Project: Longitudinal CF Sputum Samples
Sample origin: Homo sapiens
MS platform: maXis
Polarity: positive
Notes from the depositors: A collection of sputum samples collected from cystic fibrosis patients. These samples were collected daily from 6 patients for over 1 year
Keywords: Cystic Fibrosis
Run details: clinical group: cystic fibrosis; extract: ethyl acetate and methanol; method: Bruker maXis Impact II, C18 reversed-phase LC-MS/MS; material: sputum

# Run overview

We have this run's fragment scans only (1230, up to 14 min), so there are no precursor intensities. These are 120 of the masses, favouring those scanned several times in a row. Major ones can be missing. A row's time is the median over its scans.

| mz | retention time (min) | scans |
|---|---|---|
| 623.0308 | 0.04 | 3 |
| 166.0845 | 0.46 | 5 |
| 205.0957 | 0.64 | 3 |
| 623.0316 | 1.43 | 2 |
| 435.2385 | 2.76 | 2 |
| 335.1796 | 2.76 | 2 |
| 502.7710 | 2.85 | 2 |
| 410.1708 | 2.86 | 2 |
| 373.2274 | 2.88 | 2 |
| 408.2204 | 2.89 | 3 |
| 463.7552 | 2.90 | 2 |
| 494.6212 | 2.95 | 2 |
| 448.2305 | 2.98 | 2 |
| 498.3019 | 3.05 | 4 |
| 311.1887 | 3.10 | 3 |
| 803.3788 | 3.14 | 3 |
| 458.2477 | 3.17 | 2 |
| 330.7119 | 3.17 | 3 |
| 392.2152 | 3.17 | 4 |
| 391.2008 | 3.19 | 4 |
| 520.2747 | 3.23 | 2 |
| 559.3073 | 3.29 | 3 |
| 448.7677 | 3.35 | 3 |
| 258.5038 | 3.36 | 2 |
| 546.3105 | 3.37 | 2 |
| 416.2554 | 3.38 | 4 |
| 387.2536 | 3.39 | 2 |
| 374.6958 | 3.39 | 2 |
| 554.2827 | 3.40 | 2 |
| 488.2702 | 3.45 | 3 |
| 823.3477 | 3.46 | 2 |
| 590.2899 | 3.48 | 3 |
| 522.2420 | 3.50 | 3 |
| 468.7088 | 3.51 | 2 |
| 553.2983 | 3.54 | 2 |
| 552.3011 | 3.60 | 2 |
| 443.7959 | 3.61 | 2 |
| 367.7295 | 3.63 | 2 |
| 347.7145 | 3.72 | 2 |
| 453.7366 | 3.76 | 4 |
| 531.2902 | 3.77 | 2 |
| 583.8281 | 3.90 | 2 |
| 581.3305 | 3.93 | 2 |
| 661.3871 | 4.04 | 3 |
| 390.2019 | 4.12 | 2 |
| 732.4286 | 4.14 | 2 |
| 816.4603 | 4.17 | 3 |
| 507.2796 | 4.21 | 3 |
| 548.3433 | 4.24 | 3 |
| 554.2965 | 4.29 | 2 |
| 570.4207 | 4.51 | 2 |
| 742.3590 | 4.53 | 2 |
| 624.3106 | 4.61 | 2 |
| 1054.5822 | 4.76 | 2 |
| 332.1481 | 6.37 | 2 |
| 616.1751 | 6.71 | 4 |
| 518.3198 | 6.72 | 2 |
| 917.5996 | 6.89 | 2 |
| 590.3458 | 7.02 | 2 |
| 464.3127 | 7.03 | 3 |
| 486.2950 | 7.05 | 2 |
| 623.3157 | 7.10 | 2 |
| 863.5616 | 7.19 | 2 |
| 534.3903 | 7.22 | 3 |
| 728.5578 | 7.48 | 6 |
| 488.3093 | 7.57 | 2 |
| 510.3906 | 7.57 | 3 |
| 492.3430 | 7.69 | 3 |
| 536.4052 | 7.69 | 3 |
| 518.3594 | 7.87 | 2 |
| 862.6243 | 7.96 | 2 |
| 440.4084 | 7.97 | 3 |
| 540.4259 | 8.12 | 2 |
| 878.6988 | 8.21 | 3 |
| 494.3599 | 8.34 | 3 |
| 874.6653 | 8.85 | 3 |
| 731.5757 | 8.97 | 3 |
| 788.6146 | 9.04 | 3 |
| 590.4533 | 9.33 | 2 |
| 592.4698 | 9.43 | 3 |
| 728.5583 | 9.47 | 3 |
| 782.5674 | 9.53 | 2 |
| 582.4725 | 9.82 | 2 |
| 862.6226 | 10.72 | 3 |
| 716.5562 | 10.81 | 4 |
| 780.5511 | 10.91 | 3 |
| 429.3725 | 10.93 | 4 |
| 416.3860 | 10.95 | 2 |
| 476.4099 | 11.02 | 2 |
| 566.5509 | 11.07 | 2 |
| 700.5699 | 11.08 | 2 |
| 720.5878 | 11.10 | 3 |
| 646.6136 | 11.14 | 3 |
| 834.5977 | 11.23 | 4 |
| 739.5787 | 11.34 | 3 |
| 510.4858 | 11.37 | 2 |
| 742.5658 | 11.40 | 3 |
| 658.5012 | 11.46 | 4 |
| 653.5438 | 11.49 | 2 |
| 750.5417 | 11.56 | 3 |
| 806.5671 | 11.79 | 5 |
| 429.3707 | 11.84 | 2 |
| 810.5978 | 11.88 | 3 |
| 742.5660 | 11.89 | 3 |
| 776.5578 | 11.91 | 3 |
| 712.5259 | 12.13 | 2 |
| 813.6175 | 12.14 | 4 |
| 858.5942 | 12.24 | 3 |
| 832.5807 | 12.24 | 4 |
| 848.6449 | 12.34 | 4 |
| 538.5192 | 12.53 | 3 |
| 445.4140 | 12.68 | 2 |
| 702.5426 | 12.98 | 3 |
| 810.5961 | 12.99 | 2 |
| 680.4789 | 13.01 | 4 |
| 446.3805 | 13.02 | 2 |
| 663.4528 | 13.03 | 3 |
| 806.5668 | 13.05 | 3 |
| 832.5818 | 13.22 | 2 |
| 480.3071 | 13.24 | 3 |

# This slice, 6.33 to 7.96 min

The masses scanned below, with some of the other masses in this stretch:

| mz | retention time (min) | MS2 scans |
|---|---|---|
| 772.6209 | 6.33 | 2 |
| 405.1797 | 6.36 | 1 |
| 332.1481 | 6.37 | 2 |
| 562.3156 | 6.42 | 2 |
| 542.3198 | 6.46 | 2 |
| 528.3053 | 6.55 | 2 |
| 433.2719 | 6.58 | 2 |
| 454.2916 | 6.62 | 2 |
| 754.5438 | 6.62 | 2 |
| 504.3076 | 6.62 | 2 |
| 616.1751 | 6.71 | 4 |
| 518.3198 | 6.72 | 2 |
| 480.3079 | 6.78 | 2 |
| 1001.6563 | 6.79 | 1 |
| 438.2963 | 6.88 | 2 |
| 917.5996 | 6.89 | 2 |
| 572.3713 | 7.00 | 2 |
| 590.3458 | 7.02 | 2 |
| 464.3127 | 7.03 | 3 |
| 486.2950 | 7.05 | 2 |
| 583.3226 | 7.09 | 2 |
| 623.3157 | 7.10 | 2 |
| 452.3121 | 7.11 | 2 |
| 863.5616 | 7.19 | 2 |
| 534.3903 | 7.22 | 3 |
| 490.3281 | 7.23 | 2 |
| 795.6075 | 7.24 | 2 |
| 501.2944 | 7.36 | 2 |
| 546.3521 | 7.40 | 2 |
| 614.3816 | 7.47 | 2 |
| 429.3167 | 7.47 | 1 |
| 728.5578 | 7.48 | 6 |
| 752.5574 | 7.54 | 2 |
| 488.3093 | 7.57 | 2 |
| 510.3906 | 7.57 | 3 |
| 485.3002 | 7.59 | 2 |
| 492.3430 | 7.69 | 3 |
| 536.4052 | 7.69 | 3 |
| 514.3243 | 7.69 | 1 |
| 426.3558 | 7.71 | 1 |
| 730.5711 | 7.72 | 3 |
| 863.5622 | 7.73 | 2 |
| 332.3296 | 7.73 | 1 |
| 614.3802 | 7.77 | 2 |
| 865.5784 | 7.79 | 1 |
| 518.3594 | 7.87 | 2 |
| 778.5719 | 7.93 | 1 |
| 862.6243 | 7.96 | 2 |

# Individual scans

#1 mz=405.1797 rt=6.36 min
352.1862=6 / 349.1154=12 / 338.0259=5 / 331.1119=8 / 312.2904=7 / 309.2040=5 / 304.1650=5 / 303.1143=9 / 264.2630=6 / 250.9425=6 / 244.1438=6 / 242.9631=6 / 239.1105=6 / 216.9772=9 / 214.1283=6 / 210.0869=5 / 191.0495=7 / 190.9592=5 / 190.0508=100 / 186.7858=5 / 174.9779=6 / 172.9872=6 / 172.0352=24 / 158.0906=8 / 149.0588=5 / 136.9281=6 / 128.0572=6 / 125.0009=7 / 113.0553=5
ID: Losses from the precursor: C4H8 to 349.1154. Low-mass fragments fit 158.0906 C6H12N3O2+. No formula scored well. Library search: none.

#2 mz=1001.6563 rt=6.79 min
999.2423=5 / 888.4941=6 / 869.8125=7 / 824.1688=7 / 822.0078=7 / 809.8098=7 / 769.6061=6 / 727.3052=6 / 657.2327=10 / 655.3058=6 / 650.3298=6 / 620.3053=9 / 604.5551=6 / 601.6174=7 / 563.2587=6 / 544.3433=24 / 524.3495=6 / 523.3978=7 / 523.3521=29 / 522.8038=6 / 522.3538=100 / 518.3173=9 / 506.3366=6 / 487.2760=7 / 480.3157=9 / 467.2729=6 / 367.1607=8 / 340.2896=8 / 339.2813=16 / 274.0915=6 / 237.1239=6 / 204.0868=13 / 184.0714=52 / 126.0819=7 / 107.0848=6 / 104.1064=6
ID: Low-mass fragments fit 107.0848 C8H11+, 104.1064 C5H14NO+. No formula scored well. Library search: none.

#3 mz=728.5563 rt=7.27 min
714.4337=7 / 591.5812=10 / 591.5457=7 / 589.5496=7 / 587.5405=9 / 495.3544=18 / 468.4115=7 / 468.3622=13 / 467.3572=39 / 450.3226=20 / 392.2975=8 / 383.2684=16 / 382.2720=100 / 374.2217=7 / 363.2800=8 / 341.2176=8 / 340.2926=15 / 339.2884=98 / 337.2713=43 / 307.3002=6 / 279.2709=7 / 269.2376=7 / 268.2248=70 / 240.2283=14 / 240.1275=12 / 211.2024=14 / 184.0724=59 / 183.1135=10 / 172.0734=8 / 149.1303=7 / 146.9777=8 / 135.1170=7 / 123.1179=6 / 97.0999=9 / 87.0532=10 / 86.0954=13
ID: The ion is C41H79NO7P+. Likely class: Glycerophospholipids.
Annotated peaks: 86.0954 C5H12N+ | 97.0999 C7H13+ | 149.1303 C11H17+ | 172.0734 C11H10NO+ | 183.1135 C7H20O3P+ | 268.2248 C16H30NO2+ | 337.2713 C21H37O3+ | 339.2884 C21H39O3+ | 382.2720 C25H36NO2+ | 450.3226 C27H47O3P+• | 495.3544 C29H52O4P+ | 589.5496 C39H73O3+

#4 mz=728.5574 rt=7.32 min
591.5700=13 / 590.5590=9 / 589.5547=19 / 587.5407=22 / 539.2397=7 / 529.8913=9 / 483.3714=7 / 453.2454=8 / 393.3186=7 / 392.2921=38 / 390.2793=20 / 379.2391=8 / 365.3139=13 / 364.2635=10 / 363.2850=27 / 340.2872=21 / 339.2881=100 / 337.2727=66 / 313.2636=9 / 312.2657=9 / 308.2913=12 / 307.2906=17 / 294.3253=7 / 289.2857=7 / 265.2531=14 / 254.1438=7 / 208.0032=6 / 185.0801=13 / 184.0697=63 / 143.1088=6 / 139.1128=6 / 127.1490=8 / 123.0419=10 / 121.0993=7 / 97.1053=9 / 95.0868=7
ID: The ion is C41H79NO7P+.
Annotated peaks: 121.0993 C9H13+ | 185.0801 C9H13O4+ | 289.2857 C21H37+ | 308.2913 C20H38NO+ | 312.2657 C22H34N+ | 337.2727 C21H37O3+ | 339.2881 C21H39O3+ | 363.2850 C23H39O3+ | 365.3139 C20H46O3P+ | 392.2921 C27H38NO+ | 589.5547 C39H73O3+ | 591.5700 C39H75O3+

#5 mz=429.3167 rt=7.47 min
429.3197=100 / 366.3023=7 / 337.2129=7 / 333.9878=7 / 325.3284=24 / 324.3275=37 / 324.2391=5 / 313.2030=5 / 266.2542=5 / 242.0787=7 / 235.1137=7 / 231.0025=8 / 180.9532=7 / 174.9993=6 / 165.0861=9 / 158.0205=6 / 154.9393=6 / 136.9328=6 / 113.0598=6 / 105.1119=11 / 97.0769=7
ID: Low-mass fragments fit 113.0598 C6H9O2+, 105.1119 C3H13N4+. No formula scored well. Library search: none.

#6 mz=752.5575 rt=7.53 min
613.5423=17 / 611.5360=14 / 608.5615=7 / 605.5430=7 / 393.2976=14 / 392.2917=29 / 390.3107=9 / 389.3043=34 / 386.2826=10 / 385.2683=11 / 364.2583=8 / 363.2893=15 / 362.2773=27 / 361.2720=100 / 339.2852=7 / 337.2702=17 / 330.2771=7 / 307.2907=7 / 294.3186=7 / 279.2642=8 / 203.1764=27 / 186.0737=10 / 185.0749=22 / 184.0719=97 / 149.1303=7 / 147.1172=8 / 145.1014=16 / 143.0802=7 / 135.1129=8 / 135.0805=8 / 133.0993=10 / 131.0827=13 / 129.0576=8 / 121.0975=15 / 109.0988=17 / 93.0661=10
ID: The ion is C43H79NO7P+.
Annotated peaks: 133.0993 C10H13+ | 149.1303 C11H17+ | 279.2642 C19H35O+ | 330.2771 C22H36NO+ | 337.2702 C21H37O3+ | 339.2852 C21H39O3+ | 361.2720 C23H37O3+ | 386.2826 C28H36N+ | 605.5430 C39H73O4+ | 611.5360 C41H71O3+

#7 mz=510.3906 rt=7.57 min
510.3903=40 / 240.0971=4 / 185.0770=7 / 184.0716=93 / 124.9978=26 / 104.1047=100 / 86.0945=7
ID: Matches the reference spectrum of LPC O-18:0: C26H56NO6P, ion [M+H]+. Branching and the place of the chain on the backbone are not determined.
Annotated peaks: 124.9978 C2H6O4P+ | 510.3903 precursor

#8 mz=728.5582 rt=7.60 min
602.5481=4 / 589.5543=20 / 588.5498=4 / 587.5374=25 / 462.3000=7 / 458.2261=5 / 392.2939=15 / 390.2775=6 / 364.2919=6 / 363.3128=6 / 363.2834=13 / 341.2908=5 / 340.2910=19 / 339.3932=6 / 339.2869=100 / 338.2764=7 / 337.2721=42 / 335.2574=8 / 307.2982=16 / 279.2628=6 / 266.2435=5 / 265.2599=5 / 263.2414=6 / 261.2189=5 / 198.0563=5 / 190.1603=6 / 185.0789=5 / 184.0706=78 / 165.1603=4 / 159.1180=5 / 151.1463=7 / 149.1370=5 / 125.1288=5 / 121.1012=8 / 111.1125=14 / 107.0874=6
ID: The ion is C41H79NO7P+. Likely class: Glycerophospholipids.
Annotated peaks: 121.1012 C9H13+ | 151.1463 C11H19+ | 185.0789 C9H13O4+ | 261.2189 C18H29O+ | 307.2982 C21H39O+ | 337.2721 C21H37O3+ | 339.2869 C21H39O3+ | 390.2775 C27H36NO+ | 392.2939 C27H38NO+ | 587.5374 C39H71O3+ | 589.5543 C39H73O3+ | 602.5481 C39H72NO3+

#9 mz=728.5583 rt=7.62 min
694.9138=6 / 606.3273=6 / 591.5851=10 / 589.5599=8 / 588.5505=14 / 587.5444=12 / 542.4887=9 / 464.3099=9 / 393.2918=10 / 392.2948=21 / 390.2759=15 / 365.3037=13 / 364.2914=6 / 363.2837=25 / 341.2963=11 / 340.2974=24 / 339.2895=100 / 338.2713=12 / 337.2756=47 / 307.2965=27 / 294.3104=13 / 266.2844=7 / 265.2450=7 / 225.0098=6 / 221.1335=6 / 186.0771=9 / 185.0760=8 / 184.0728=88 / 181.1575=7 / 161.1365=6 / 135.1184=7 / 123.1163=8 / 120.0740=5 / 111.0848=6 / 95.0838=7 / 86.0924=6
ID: The ion is C41H79NO7P+. Likely class: Glycerophospholipids.
Annotated peaks: 95.0838 C7H11+ | 123.1163 C9H15+ | 181.1575 C12H21O+ | 307.2965 C21H39O+ | 337.2756 C24H35N+• | 339.2895 C24H37N+• | 340.2974 C24H38N+ | 365.3037 C23H41O3+ | 464.3099 C23H47NO6P+ | 542.4887 C36H64NO2+

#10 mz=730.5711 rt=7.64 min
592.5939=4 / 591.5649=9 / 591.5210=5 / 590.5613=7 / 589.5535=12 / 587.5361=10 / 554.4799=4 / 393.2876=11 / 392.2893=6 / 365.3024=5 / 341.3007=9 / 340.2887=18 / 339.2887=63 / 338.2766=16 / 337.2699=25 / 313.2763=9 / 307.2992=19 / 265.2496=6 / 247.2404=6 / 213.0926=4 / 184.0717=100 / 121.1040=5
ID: The ion is C41H81NO7P+.
Annotated peaks: 247.2404 C18H31+ | 265.2496 C18H33O+ | 307.2992 C21H39O+ | 337.2699 C21H37O3+ | 341.3007 C21H41O3+ | 365.3024 C23H41O3+ | 587.5361 C39H71O3+ | 589.5535 C39H73O3+ | 590.5613 C35H77NO3P+ | 591.5649 C39H75O3+

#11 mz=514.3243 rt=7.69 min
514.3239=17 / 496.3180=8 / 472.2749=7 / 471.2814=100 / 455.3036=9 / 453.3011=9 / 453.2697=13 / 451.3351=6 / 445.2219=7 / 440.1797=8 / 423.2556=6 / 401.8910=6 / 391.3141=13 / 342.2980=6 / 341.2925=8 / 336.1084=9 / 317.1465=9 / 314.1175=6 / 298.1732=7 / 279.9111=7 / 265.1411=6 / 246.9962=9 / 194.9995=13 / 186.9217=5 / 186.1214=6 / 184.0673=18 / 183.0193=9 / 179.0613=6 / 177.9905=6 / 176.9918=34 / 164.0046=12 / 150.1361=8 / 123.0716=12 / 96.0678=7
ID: A weak lead: LPE O-20:2, C25H50NO6P, [M+Na]+.
Annotated peaks: 176.9918 C3H7NaO5P+ | 317.1465 C13H27NaO5P+ | 342.2980 C20H40NO3+ | 391.3141 C23H44NaO3+ | 453.2697 C23H43NaO5P+ (C2H7NO lost) | 471.2814 C23H45NaO6P+ (C2H5N lost) | 472.2749 C22H44NNaO6P+ (C3H6 lost) | 514.3239 precursor

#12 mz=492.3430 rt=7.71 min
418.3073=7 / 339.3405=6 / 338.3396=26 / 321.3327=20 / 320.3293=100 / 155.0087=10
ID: Appears at about the same time as scan 11, and together they fit one molecule, C25H50NO6P, as [M+Na]+ there and [M+H]+ here. Likely the lipid LPE O-20:2 (C25H50NO6P, [M+H]+).
Annotated peaks: 155.0087 C3H8O5P+ | 320.3293 C22H42N+ | 338.3396 C22H44NO+ | 418.3073 C22H45NO4P+ (C3H6O2 lost)

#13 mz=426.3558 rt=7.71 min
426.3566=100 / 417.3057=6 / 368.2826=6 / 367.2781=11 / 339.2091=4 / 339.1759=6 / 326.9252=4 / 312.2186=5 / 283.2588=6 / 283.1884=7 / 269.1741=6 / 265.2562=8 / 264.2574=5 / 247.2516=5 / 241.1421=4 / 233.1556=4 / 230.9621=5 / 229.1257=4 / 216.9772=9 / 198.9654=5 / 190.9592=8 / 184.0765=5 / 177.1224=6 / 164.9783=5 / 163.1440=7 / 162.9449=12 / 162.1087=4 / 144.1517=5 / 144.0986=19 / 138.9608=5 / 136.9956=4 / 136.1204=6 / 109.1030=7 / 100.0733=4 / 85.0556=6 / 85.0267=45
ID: The ion is C25H48NO4+.

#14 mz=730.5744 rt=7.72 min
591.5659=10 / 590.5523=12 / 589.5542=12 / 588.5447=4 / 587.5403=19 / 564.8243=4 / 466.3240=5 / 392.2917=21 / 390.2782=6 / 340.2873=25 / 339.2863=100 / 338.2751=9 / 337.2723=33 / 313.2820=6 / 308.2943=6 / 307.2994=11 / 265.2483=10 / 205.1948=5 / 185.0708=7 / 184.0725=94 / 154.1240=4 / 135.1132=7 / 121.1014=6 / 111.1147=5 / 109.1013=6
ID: The ion is C41H81NO7P+.
Annotated peaks: 109.1013 C8H13+ | 205.1948 C15H25+ | 308.2943 C20H38NO+ | 337.2723 C21H37O3+ | 339.2863 C21H39O3+ | 390.2782 C27H36NO+ | 466.3240 C23H49NO6P+ | 589.5542 C39H73O3+ | 591.5659 C39H75O3+

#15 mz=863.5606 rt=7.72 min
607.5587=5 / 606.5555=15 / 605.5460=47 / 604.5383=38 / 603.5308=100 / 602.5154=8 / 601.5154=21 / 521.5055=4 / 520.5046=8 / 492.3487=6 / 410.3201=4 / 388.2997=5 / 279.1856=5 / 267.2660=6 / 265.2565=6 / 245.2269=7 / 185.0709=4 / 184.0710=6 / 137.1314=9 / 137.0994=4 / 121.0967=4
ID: Likely formula C45H83O13P ([M+H]+, ion C45H84O13P+). Likely class: Glycerophospholipids.
Annotated peaks: 137.1314 C10H17+ | 267.2660 C18H35O+ | 601.5154 C39H69O4+ | 603.5308 C39H71O4+ | 604.5383 C39H72O4+• | 605.5460 C39H73O4+

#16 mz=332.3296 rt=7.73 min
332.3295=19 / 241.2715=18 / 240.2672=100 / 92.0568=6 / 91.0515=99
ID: The ion is C23H42N+. A better scan would help confirm this.

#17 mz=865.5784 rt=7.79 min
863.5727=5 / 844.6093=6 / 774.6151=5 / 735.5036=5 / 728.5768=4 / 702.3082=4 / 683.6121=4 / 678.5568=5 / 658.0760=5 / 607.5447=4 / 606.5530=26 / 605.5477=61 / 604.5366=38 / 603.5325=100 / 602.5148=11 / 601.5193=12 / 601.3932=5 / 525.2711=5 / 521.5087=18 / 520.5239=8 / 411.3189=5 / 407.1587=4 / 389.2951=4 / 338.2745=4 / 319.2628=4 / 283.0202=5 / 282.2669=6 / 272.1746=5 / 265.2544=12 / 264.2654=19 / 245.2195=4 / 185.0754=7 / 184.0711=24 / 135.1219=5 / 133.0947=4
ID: Likely formula C45H85O13P ([M+H]+, ion C45H86O13P+). Likely class: Glycerophospholipids.
Annotated peaks: 319.2628 C21H35O2+ | 411.3189 C21H48O5P+ | 601.3932 C32H57O10+ | 603.5325 C39H71O4+ | 605.5477 C39H73O4+ | 683.6121 C42H83O6+
Ranked candidates for C45H85O13P [M+H]+: CCCCCCCCC=CCCCCCCCC(=O)OCC(COP(=O)(O)OCC(O)C(O)C(O)C(O)CO)OC(=O)CCCCCCCC=CCCCCCCCC: 0.05 | none of these: 0.95

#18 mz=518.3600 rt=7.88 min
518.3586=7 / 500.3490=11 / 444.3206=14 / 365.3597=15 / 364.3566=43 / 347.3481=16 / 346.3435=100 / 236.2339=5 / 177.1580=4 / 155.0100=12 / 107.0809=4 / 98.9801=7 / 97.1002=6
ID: Likely formula C27H52NO6P ([M+H]+, ion C27H53NO6P+).
Annotated peaks: 97.1002 C7H13+ | 155.0100 C3H8O5P+ | 236.2339 C16H30N+ | 346.3435 C24H44N+ | 364.3566 C24H46NO+ | 444.3206 C24H47NO4P+ (C3H6O2 lost) | 500.3490 C27H51NO5P+ (H2O lost) | 518.3586 precursor

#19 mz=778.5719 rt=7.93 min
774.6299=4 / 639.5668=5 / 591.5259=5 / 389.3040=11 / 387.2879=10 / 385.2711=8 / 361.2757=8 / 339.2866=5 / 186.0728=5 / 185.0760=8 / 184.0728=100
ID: Tentative composition C45H81NO7P+. Likely class: Glycerophospholipids.
Annotated peaks: 339.2866 C21H39O3+ | 385.2711 C25H37O3+ | 387.2879 C25H39O3+ | 389.3040 C25H41O3+ | 639.5668 C43H75O3+

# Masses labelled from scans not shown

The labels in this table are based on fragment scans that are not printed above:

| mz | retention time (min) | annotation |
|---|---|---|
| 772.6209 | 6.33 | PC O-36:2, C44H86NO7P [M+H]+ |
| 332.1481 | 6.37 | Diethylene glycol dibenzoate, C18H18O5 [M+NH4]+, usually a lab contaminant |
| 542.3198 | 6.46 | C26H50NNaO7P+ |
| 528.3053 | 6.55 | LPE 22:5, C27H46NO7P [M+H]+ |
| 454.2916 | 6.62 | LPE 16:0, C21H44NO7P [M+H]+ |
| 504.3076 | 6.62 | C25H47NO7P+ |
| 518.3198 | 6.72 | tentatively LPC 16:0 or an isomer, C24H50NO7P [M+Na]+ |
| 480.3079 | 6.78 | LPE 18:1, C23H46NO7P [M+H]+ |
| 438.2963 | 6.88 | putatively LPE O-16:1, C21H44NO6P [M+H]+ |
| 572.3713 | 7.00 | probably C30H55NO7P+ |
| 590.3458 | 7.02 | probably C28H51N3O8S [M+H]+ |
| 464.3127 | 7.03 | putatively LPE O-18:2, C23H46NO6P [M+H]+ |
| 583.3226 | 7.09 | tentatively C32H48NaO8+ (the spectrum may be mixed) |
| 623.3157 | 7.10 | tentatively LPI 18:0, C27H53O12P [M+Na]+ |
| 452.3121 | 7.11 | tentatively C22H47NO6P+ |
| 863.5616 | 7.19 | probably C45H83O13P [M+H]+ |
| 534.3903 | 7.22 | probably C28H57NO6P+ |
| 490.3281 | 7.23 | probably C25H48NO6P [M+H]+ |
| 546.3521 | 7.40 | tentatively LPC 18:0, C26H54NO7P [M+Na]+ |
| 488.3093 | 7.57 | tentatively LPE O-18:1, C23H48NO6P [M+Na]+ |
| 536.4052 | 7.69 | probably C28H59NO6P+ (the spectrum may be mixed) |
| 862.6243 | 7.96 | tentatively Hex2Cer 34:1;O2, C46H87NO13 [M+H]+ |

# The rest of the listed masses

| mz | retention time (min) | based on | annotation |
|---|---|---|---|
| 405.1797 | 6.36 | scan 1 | unknown |
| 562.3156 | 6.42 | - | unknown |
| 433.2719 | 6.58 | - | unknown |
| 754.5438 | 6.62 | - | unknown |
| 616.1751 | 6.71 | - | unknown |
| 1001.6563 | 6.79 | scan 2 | unknown |
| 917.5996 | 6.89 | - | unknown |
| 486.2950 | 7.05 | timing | probably [M+Na]+ of the molecule that gives 464.3127 (putatively LPE O-18:2) |
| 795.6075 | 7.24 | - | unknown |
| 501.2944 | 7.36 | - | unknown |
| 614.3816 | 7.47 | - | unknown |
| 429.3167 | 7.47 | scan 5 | unknown |
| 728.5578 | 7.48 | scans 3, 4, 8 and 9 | C41H79NO7P+ |
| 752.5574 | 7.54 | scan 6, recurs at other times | C43H79NO7P+ (perhaps background, or a peak's tail) |
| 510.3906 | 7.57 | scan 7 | putatively LPC O-18:0, C26H56NO6P [M+H]+ |
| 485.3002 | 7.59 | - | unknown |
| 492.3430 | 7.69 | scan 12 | likely LPE O-20:2, C25H50NO6P [M+H]+ |
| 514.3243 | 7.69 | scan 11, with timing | probably [M+Na]+ of the molecule that gives 492.3430 (likely LPE O-20:2) |
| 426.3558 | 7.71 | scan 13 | probably C25H48NO4+ |
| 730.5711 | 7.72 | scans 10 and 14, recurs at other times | C41H81NO7P+ (perhaps background, or a peak's tail) |
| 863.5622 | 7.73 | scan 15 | probably C45H83O13P [M+H]+ |
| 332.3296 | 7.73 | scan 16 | probably C23H42N+ |
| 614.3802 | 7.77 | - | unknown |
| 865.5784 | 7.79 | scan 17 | probably C45H85O13P [M+H]+ |
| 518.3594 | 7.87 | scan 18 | probably C27H52NO6P [M+H]+ |
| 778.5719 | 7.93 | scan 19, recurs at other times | tentatively C45H81NO7P+ (perhaps background, or a peak's tail) |

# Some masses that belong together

- At 7.03 min, 2 masses probably come from one molecule, putatively LPE O-18:2 (C23H46NO6P): 464.3127 [M+H]+ and 486.2950 [M+Na]+.
- At 7.69 min, 2 masses probably come from one molecule, likely LPE O-20:2 (C25H50NO6P): 492.3430 [M+H]+ and 514.3243 [M+Na]+.